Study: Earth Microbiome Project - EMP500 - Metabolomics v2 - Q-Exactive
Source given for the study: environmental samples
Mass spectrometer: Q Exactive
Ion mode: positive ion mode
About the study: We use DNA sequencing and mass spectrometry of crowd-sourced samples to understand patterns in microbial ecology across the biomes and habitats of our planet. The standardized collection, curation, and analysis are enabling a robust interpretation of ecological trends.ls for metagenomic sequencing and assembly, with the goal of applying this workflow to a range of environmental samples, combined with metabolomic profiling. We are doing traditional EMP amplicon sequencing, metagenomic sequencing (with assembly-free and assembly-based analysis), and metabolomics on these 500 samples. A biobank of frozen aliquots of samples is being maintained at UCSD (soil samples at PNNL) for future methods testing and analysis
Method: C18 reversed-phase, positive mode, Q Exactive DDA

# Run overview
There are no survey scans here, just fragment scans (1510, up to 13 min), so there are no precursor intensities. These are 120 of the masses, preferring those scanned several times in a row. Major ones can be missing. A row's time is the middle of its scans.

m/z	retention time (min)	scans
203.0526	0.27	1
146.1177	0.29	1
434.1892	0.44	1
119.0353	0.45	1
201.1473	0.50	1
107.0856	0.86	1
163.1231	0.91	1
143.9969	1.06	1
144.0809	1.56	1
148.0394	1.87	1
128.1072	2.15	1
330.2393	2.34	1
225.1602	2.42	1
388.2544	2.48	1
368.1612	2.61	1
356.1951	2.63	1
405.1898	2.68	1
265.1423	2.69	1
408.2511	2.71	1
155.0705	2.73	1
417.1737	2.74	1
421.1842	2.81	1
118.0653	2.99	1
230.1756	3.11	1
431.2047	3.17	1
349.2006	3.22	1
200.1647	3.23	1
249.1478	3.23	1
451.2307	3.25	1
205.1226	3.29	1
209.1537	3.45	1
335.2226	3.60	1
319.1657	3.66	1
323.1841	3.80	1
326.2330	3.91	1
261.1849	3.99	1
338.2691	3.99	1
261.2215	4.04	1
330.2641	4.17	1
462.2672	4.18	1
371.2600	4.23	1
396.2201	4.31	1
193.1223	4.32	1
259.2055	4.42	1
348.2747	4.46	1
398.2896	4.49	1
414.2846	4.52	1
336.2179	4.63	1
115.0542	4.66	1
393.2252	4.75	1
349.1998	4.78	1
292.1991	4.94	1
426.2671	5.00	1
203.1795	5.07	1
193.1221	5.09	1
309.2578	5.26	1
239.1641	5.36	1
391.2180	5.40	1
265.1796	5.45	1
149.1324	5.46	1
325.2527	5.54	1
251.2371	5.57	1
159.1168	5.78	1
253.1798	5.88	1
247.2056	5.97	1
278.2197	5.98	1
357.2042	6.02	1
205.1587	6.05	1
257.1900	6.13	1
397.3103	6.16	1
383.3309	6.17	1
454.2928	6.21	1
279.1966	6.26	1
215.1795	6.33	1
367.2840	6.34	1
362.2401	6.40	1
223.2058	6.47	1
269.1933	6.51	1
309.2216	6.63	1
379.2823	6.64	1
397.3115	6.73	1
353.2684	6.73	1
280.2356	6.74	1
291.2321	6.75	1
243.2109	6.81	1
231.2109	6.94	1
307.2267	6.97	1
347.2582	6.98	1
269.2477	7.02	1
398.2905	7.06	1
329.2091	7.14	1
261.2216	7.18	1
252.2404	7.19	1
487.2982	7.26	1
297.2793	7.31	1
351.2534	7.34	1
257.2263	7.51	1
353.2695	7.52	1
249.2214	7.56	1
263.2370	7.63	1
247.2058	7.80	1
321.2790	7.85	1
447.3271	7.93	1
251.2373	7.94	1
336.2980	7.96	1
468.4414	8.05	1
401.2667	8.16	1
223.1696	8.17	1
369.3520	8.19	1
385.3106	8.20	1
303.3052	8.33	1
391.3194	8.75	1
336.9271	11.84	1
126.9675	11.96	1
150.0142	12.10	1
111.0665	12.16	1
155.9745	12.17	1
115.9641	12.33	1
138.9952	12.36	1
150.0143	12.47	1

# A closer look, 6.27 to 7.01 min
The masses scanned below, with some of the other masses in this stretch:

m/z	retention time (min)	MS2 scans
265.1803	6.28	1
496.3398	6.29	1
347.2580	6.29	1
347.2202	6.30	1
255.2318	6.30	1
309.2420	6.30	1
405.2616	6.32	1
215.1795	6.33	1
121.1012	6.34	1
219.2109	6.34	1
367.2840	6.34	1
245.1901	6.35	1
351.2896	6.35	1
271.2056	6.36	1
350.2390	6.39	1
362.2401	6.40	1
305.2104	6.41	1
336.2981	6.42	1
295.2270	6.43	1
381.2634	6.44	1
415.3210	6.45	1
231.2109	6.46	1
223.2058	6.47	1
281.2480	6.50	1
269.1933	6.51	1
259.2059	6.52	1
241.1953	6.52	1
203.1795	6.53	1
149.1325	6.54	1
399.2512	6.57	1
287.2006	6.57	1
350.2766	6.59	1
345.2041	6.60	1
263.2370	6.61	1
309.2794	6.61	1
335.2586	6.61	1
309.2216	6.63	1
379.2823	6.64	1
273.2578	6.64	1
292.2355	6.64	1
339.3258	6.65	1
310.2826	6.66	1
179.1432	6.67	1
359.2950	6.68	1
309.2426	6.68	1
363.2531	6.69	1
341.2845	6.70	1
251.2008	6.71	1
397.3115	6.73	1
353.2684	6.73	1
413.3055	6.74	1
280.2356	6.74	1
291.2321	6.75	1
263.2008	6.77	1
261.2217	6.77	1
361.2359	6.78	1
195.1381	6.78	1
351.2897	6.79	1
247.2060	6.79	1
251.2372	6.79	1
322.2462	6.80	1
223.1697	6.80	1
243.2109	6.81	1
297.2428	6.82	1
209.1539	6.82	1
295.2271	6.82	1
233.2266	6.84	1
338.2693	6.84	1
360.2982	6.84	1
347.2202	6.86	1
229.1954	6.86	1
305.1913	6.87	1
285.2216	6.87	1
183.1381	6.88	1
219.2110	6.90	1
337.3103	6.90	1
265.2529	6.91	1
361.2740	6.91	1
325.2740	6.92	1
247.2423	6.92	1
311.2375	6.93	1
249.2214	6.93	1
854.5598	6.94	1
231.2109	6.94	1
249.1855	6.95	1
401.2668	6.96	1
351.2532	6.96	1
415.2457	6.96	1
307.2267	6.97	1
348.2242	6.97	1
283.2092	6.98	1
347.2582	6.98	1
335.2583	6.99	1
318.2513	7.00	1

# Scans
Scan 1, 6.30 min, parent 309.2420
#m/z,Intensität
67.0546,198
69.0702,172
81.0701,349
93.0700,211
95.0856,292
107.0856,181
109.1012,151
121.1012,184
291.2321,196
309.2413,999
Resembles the [M+H]+ spectrum of FA 18:2;O (m/z 297.2424); the precursor differs by +C. Formula C19H32O3, [M+H]+. Treat the relationship as a lead only.
Assigned peaks: 67.0546 C5H7+ | 69.0702 C5H9+ | 81.0701 C6H9+ | 93.0700 C7H9+ | 95.0856 C7H11+ | 107.0856 C8H11+ | 109.1012 C8H13+ | 291.2321 C19H31O2+ loss of H2O | 309.2413 precursor

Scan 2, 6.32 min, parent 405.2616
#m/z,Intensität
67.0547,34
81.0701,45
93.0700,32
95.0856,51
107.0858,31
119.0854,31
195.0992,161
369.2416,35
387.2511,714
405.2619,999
C22H38NaO5+; most likely C22H38O5 as [M+Na]+. No structure assigned. (p = 1.00). Likely class: Fatty Acyls.
Assigned peaks: 67.0547 C5H7+ | 81.0701 C6H9+ | 93.0700 C7H9+ | 95.0856 C7H11+ | 107.0858 C8H11+ | 119.0854 C9H11+ | 195.0992 C9H16NaO3+ | 387.2511 C22H36NaO4+ loss of H2O | 405.2619 precursor

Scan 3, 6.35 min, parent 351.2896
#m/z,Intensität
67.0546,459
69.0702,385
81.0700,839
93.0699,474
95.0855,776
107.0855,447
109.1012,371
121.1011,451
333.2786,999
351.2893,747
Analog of FA 18:2;O; mass difference +54.0470, +C4H6. So [M+H]+ of C22H38O3. The formula is firmer than the structure.
Assigned peaks: 67.0546 C5H7+ | 69.0702 C5H9+ | 81.0700 C6H9+ | 93.0699 C7H9+ | 95.0855 C7H11+ | 107.0855 C8H11+ | 109.1012 C8H13+ | 333.2786 C22H37O2+ loss of H2O | 351.2893 precursor

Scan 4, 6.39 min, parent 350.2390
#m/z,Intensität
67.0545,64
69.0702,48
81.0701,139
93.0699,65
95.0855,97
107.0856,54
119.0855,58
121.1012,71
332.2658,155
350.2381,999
By mass alone: 119.0855 C9H11+, 107.0856 C8H11+, 95.0855 C7H11+, 93.0699 C7H9+, 81.0701 C6H9+, 69.0702 C5H9+, 67.0545 C5H7+.

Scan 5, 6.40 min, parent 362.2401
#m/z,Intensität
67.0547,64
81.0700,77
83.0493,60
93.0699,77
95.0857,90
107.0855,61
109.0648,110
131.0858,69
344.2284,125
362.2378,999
C15H32N5O5+ fits the precursor's mass; [M+H]+ of C15H31N5O5. Structure not assigned.
Assigned peaks: 67.0547 C5H7+ | 81.0700 C6H9+ | 83.0493 C5H7O+ | 93.0699 C7H9+ | 95.0857 C7H11+ | 107.0855 C8H11+ | 109.0648 C7H9O+ | 344.2284 C15H30N5O4+ loss of H2O | 362.2378 precursor

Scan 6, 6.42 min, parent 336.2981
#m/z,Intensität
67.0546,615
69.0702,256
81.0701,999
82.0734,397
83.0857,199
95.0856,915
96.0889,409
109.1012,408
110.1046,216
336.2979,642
Tentative composition C22H39O2+. The selected precursor is its M+1 isotope peak. (p = 0.79)

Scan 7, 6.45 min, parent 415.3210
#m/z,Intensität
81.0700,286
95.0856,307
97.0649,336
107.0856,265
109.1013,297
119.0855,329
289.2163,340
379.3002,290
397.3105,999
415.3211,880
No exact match. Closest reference: cholestan-6-oxo-3,5-diol (LMST01010126), CC(C)CCCC(C)C1CCC2C3CC(=O)C4(O)CC(O)CCC4(C)C3CCC12C ([M+H-H2O]+ 401.3414), shifted by +13.9793 (+O -H2). That gives C27H43O3+. The scaffold is a hypothesis.
Assigned peaks: 81.0700 C6H9+ | 95.0856 C7H11+ | 97.0649 C6H9O+ | 107.0856 C8H11+ | 109.1013 C8H13+ | 119.0855 C9H11+ | 379.3002 C27H39O+ loss of 2 H2O | 397.3105 C27H41O2+ loss of H2O | 415.3211 precursor

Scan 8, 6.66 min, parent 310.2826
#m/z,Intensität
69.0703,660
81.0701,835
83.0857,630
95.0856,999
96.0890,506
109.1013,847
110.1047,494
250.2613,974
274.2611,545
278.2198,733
Ion formula C20H37O2+; adduct and structure open. (p = 0.98) Likely class: Fatty Acyls. The selected precursor is its M+1 isotope peak.

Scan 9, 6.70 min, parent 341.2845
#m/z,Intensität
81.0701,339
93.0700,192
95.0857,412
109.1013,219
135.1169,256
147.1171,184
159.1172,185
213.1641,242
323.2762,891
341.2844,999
Ion formula C24H37O+; adduct and structure open. (p = 1.00).
Chance of each structure: CC(CCC=O)C1CCC2C3CCC4CC(O)CCC4(C)C3=CCC12C as [M+H-H2O]+: 0.04 | CC(=O)CCCC1CCC2C3CC=C4CC(O)CCC4(C)C3CCC12C as [M+H-H2O]+: 0.03 | Lithocholic acid, CC(CCC(=O)O)C1CCC2C3CCC4CC(O)CCC4(C)C3CCC12C as [M+H-2H2O]+: 0.03 | not listed: 0.90
Assigned peaks: 81.0701 C6H9+ | 93.0700 C7H9+ | 95.0857 C7H11+ | 109.1013 C8H13+ | 213.1641 C16H21+ | 341.2844 precursor

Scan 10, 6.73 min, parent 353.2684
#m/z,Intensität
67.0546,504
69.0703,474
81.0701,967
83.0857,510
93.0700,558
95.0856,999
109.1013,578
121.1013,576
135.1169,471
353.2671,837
Tentatively the lipid MG 18:3 (C21H36O4, [M+H]+). (p = 0.54).
Assigned peaks: 67.0546 C5H7+ | 69.0703 C5H9+ | 81.0701 C6H9+ | 83.0857 C6H11+ | 93.0700 C7H9+ | 95.0856 C7H11+ | 109.1013 C8H13+ | 353.2671 precursor

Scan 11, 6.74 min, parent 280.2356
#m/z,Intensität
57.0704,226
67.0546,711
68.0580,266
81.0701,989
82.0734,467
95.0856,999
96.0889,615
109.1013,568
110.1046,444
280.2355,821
Ion formula C18H31O2+; adduct and structure open. The selected precursor is its M+1 isotope peak. (p = 0.98)

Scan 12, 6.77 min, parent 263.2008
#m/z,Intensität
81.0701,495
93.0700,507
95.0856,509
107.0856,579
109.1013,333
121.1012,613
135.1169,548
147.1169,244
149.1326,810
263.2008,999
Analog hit: FA 18:3;O | [M+H-H2O]+ | delta -14.0157 | -CH2. That gives C17H27O2+. Treat the relationship as a lead only.
Assigned peaks: 81.0701 C6H9+ | 93.0700 C7H9+ | 95.0856 C7H11+ | 107.0856 C8H11+ | 109.1013 C8H13+ | 149.1326 C11H17+ | 263.2008 precursor

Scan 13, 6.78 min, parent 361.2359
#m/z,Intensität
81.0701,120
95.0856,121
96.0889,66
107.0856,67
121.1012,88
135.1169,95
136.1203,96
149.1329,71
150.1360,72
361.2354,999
By mass alone: 149.1329 C11H17+, 107.0856 C8H11+, 95.0856 C7H11+, 81.0701 C6H9+.

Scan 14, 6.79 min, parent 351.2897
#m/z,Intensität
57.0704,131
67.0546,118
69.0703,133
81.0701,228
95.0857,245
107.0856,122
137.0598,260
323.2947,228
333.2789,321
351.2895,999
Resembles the [M+H]+ spectrum of FA 18:2;O (m/z 297.2424); the precursor differs by +C4H6. Ion C22H39O3+, neutral C22H38O3. The link is tentative.
Assigned peaks: 57.0704 C4H9+ | 67.0546 C5H7+ | 69.0703 C5H9+ | 81.0701 C6H9+ | 95.0857 C7H11+ | 107.0856 C8H11+ | 333.2789 C22H37O2+ loss of H2O | 351.2895 precursor

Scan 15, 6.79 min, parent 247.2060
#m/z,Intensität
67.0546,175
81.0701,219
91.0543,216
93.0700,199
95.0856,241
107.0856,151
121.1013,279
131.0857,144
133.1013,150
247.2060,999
Ion formula C17H27O+; adduct and structure open. (p = 1.00).
Assigned peaks: 67.0546 C5H7+ | 81.0701 C6H9+ | 91.0543 C7H7+ | 93.0700 C7H9+ | 95.0856 C7H11+ | 107.0856 C8H11+ | 247.2060 precursor

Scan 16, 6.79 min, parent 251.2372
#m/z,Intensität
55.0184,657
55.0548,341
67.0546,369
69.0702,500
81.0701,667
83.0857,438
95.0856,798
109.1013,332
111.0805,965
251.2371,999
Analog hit: FA 18:1 | [M+H-H2O]+ | delta -14.0157 | -CH2. That gives C17H31O+. The formula is firmer than the structure.
Assigned peaks: 55.0548 C4H7+ | 67.0546 C5H7+ | 69.0702 C5H9+ | 81.0701 C6H9+ | 83.0857 C6H11+ | 95.0856 C7H11+ | 109.1013 C8H13+ | 111.0805 C7H11O+ | 251.2371 precursor

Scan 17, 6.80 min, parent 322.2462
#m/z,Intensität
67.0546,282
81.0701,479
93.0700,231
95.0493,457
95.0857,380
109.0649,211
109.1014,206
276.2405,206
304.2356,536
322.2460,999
Ion formula C20H33O3+; adduct and structure open. The selected precursor is its M+1 isotope peak. (p = 0.97)

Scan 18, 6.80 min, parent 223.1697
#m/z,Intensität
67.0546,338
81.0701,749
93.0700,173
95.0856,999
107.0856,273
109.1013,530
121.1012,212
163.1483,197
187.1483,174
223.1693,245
Level 3: related to FA 18:3, with -C4H8 (-56.0626 Da). So [M+H]+ of C14H22O2. Suggests C4H8 fewer (shorter chain). The scaffold is a hypothesis.
Assigned peaks: 67.0546 C5H7+ | 81.0701 C6H9+ | 93.0700 C7H9+ | 95.0856 C7H11+ | 107.0856 C8H11+ | 109.1013 C8H13+ | 163.1483 C12H19+ loss of C2H4O2 | 187.1483 C14H19+ loss of 2 H2O | 223.1693 precursor

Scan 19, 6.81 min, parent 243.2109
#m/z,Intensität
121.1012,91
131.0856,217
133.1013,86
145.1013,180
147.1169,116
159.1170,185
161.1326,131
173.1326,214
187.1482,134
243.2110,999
Ion formula C18H27+; adduct and structure open. (p = 1.00).
Assigned peaks: 161.1326 C12H17+ loss of C6H10 | 173.1326 C13H17+ loss of C5H10 | 187.1482 C14H19+ loss of C4H8 | 243.2110 precursor

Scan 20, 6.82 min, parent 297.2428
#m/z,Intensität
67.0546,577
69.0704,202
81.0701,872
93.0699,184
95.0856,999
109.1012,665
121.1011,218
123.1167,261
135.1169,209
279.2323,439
Tentatively the lipid FA 18:1;O2 (C18H34O4, [M+H-H2O]+). (p = 0.54).
Assigned peaks: 67.0546 C5H7+ | 69.0704 C5H9+ | 81.0701 C6H9+ | 93.0699 C7H9+ | 95.0856 C7H11+ | 109.1012 C8H13+ | 123.1167 C9H15+ | 279.2323 C18H31O2+ loss of H2O

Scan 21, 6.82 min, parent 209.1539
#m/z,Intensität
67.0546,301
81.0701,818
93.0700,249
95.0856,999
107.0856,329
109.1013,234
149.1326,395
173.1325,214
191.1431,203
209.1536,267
Ion formula C13H21O2+; adduct and structure open. (p = 1.00).
Assigned peaks: 67.0546 C5H7+ | 81.0701 C6H9+ | 93.0700 C7H9+ | 95.0856 C7H11+ | 107.0856 C8H11+ | 109.1013 C8H13+ | 149.1326 C11H17+ loss of C2H4O2 | 173.1325 C13H17+ loss of 2 H2O | 191.1431 C13H19O+ loss of H2O | 209.1536 precursor

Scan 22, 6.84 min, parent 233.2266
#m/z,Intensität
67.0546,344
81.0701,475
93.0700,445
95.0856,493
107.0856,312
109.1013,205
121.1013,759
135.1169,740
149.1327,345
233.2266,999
Ion formula C17H29+; adduct and structure open. (p = 1.00).
Assigned peaks: 67.0546 C5H7+ | 81.0701 C6H9+ | 93.0700 C7H9+ | 95.0856 C7H11+ | 107.0856 C8H11+ | 109.1013 C8H13+ | 149.1327 C11H17+ loss of C6H12 | 233.2266 precursor

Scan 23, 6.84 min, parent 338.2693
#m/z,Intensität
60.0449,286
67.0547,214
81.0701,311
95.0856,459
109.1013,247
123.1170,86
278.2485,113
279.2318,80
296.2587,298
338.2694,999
Ion formula C20H36NO3+; adduct and structure open. (p = 1.00).
Assigned peaks: 60.0449 C2H6NO+ | 67.0547 C5H7+ | 81.0701 C6H9+ | 95.0856 C7H11+ | 109.1013 C8H13+ | 123.1170 C9H15+ | 278.2485 C18H32NO+ loss of C2H4O2 | 279.2318 C18H31O2+ loss of C2H5NO | 296.2587 C18H34NO2+ loss of C2H2O | 338.2694 precursor

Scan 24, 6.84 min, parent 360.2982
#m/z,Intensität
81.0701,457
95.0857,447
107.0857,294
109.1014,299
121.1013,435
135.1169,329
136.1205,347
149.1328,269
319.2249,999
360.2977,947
By mass alone: 149.1328 C11H17+, 109.1014 C8H13+, 107.0857 C8H11+, 95.0857 C7H11+, 81.0701 C6H9+.

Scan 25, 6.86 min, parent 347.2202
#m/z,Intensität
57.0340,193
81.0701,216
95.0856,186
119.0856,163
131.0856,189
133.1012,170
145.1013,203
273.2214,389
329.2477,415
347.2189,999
By mass alone: 119.0856 C9H11+, 95.0856 C7H11+, 81.0701 C6H9+, 57.0340 C3H5O+.

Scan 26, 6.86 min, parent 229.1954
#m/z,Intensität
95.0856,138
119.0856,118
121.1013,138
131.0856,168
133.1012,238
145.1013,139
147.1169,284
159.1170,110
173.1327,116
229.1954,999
Ion formula C17H25+; adduct and structure open. (p = 0.98).
Assigned peaks: 95.0856 C7H11+ | 119.0856 C9H11+ | 173.1327 C13H17+ loss of C4H8 | 229.1954 precursor

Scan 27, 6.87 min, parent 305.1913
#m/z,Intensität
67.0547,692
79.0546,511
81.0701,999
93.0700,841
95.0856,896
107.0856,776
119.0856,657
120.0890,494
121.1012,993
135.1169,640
Ranked ion formulas (unconfirmed): C22H25O+, score 0.12. By mass alone: 119.0856 C9H11+, 107.0856 C8H11+, 95.0856 C7H11+, 93.0700 C7H9+, 81.0701 C6H9+, 79.0546 C6H7+, 67.0547 C5H7+.

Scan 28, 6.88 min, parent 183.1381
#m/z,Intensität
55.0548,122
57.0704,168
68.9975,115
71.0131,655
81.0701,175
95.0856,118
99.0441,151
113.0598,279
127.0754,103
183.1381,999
Ion formula C11H19O2+; adduct and structure open. (p = 1.00).
Assigned peaks: 55.0548 C4H7+ | 57.0704 C4H9+ | 68.9975 C3HO2+ | 71.0131 C3H3O2+ | 81.0701 C6H9+ | 95.0856 C7H11+ loss of C4H8O2 | 99.0441 C5H7O2+ loss of C6H12 | 113.0598 C6H9O2+ loss of C5H10 | 127.0754 C7H11O2+ loss of C4H8 | 183.1381 precursor

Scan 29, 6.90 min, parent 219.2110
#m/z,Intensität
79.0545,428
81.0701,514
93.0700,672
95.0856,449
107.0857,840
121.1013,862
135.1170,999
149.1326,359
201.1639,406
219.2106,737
Ion formula C16H27+; adduct and structure open. (p = 1.00).
Assigned peaks: 79.0545 C6H7+ | 81.0701 C6H9+ | 93.0700 C7H9+ | 95.0856 C7H11+ | 107.0857 C8H11+ | 149.1326 C11H17+ loss of C5H10 | 219.2106 precursor

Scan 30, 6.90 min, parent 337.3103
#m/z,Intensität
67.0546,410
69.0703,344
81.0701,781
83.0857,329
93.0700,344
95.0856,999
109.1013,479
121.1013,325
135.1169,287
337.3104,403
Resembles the [M+H]+ spectrum of FA 18:1 (m/z 283.2632); the precursor differs by +C4H6. So [M+H]+ of C22H40O2. The formula is firmer than the structure.
Assigned peaks: 67.0546 C5H7+ | 69.0703 C5H9+ | 81.0701 C6H9+ | 83.0857 C6H11+ | 93.0700 C7H9+ | 95.0856 C7H11+ | 109.1013 C8H13+ | 337.3104 precursor

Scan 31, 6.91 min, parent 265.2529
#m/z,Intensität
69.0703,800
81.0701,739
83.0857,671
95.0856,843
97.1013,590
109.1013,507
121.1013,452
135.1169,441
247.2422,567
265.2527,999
Ion formula C18H33O+; adduct and structure open. (p = 1.00).
Assigned peaks: 69.0703 C5H9+ | 81.0701 C6H9+ | 83.0857 C6H11+ | 95.0856 C7H11+ | 97.1013 C7H13+ | 109.1013 C8H13+ | 247.2422 C18H31+ loss of H2O | 265.2527 precursor

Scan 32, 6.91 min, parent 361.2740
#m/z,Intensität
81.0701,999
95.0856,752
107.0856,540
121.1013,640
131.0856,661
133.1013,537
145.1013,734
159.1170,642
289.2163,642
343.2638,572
Ion formula C23H37O3+; adduct and structure open. (p = 1.00).
Assigned peaks: 81.0701 C6H9+ | 95.0856 C7H11+ | 107.0856 C8H11+ | 289.2163 C19H29O2+ loss of C4H8O | 343.2638 C23H35O2+ loss of H2O

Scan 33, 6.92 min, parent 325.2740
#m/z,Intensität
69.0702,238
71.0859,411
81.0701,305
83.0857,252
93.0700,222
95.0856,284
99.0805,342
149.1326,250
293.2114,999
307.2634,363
Ion formula C20H37O3+; adduct and structure open. (p = 0.98).
Assigned peaks: 69.0702 C5H9+ | 71.0859 C5H11+ | 81.0701 C6H9+ | 83.0857 C6H11+ | 93.0700 C7H9+ | 95.0856 C7H11+ | 99.0805 C6H11O+ | 149.1326 C11H17+ | 307.2634 C20H35O2+ loss of H2O

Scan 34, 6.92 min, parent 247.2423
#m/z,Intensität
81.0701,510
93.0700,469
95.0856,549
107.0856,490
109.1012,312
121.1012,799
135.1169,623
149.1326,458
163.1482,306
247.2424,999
Ion formula C18H31+; adduct and structure open. (p = 1.00).
Assigned peaks: 81.0701 C6H9+ | 93.0700 C7H9+ | 95.0856 C7H11+ | 107.0856 C8H11+ | 109.1012 C8H13+ | 149.1326 C11H17+ loss of C7H14 | 163.1482 C12H19+ loss of C6H12 | 247.2424 precursor

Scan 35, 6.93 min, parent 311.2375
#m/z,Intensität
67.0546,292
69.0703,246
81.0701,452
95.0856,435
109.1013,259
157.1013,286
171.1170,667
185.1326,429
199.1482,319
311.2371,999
Ion formula C22H31O+; adduct and structure open. (p = 0.99).
Assigned peaks: 67.0546 C5H7+ | 69.0703 C5H9+ | 81.0701 C6H9+ | 95.0856 C7H11+ | 109.1013 C8H13+ | 157.1013 C12H13+ | 171.1170 C13H15+ | 185.1326 C14H17+ | 199.1482 C15H19+ | 311.2371 precursor

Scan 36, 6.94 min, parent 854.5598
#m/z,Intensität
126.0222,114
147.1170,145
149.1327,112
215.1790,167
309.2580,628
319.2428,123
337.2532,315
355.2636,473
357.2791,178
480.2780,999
By mass alone: 149.1327 C11H17+.

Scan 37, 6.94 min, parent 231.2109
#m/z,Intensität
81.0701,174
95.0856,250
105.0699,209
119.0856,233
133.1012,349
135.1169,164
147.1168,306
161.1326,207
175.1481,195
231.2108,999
Ion formula C17H27+; adduct and structure open. (p = 1.00).
Assigned peaks: 81.0701 C6H9+ | 95.0856 C7H11+ | 105.0699 C8H9+ | 119.0856 C9H11+ | 161.1326 C12H17+ loss of C5H10 | 175.1481 C13H19+ loss of C4H8 | 231.2108 precursor

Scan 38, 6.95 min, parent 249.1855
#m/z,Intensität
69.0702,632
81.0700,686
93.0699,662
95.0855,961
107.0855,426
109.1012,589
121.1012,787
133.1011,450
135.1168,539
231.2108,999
Tentative composition C16H25O2+. This scan alone may not settle the call. (p = 0.84).
Assigned peaks: 69.0702 C5H9+ | 81.0700 C6H9+ | 93.0699 C7H9+ | 95.0855 C7H11+ | 107.0855 C8H11+ | 109.1012 C8H13+

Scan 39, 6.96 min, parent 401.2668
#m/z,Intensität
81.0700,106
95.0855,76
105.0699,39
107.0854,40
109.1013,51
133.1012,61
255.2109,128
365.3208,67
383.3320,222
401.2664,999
By mass alone: 109.1013 C8H13+, 107.0854 C8H11+, 105.0699 C8H9+, 95.0855 C7H11+, 81.0700 C6H9+.

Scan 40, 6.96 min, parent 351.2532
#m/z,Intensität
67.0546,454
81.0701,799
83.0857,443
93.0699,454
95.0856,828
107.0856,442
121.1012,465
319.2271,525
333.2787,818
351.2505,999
Mass differences fit CH4O to 319.2271. By mass alone: 107.0856 C8H11+, 95.0856 C7H11+, 93.0699 C7H9+, 83.0857 C6H11+, 81.0701 C6H9+, 67.0546 C5H7+.

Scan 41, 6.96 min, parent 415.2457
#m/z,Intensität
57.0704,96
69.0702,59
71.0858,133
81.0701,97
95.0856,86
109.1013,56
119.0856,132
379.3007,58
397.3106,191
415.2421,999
By mass alone: 119.0856 C9H11+, 109.1013 C8H13+, 95.0856 C7H11+, 81.0701 C6H9+, 71.0858 C5H11+, 69.0702 C5H9+, 57.0704 C4H9+.

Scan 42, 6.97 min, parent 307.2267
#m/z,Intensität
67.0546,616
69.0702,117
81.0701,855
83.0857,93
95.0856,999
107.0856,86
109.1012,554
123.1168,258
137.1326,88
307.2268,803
Ion formula C19H31O3+; adduct and structure open. This scan alone may not settle the call. (p = 0.95).
Assigned peaks: 67.0546 C5H7+ | 69.0702 C5H9+ | 81.0701 C6H9+ | 83.0857 C6H11+ | 95.0856 C7H11+ | 107.0856 C8H11+ | 109.1012 C8H13+ | 123.1168 C9H15+ | 137.1326 C10H17+ | 307.2268 precursor

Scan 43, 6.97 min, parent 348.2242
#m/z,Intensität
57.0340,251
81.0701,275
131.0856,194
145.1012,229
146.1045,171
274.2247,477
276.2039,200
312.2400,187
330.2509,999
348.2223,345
Tentative composition C21H31O4+. The selected precursor is its M+1 isotope peak.

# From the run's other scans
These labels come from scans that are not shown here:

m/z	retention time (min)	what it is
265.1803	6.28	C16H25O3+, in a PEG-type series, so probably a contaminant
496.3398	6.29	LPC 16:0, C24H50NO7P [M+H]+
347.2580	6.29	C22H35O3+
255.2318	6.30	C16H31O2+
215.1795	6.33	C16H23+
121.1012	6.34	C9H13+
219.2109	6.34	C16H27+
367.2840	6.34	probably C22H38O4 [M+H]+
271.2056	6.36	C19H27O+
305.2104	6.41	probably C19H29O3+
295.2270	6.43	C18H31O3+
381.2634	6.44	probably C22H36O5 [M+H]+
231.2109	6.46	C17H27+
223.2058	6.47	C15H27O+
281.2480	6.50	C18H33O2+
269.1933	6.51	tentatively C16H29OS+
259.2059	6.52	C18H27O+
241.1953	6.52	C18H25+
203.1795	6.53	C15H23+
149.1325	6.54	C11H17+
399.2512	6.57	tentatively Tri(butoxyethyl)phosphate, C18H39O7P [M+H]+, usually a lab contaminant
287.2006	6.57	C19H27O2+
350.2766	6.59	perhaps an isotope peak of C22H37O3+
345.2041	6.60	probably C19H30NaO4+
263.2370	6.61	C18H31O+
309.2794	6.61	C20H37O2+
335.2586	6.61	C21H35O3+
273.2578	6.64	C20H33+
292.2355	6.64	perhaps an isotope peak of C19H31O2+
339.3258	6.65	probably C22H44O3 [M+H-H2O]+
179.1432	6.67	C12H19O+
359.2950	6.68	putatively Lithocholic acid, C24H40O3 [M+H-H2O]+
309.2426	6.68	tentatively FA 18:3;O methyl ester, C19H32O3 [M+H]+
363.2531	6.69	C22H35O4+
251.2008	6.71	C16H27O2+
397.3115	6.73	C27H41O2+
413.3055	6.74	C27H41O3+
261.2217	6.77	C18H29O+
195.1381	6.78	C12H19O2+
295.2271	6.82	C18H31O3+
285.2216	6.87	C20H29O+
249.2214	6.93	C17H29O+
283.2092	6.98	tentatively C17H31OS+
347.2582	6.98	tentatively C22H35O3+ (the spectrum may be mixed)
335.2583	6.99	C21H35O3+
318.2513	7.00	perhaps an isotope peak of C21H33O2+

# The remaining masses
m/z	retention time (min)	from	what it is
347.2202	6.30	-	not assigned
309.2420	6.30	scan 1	probably C19H32O3 [M+H]+
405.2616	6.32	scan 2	probably C22H38O5 [M+Na]+
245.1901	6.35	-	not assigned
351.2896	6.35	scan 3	probably C22H38O3 [M+H]+
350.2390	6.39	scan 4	not assigned
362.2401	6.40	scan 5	probably C15H31N5O5 [M+H]+
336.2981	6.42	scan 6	perhaps an isotope peak of C22H39O2+
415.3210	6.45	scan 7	C27H43O3+
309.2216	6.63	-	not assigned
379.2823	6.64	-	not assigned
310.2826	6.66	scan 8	perhaps an isotope peak of C20H37O2+
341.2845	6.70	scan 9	C24H37O+
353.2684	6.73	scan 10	tentatively MG 18:3, C21H36O4 [M+H]+
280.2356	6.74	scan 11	perhaps an isotope peak of C18H31O2+
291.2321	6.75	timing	probably [M+H-H2O]+ of the molecule that gives 309.2426 (tentatively FA 18:3;O methyl ester)
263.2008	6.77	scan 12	C17H27O2+
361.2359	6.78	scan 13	not assigned
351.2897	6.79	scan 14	probably C22H38O3 [M+H]+
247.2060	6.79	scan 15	C17H27O+
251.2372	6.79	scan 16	C17H31O+
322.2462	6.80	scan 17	perhaps an isotope peak of C20H33O3+
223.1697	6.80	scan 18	probably C14H22O2 [M+H]+
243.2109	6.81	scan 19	C18H27+
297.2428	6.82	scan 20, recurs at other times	tentatively FA 18:1;O2, C18H34O4 [M+H-H2O]+ (perhaps background, or a peak's tail)
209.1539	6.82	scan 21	C13H21O2+
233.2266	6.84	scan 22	C17H29+
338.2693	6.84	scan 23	C20H36NO3+
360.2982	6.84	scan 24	not assigned
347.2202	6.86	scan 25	not assigned
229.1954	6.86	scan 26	C17H25+
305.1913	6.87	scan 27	not assigned
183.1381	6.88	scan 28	C11H19O2+
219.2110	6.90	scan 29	C16H27+
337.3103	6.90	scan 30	probably C22H40O2 [M+H]+
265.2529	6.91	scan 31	C18H33O+
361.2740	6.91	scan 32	C23H37O3+
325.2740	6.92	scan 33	C20H37O3+
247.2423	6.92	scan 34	C18H31+
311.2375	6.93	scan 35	C22H31O+
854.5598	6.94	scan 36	not assigned
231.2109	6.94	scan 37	C17H27+
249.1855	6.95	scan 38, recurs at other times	tentatively C16H25O2+ (perhaps background, or a peak's tail)
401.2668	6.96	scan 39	not assigned
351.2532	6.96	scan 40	not assigned
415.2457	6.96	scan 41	not assigned
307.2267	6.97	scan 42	probably C19H31O3+
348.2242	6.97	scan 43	perhaps an isotope peak of C21H31O4+

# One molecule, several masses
- At 6.68 min, 2 masses probably come from one molecule, tentatively FA 18:3;O methyl ester (C19H32O3): 309.2426 [M+H]+ and 291.2321 [M+H-H2O]+.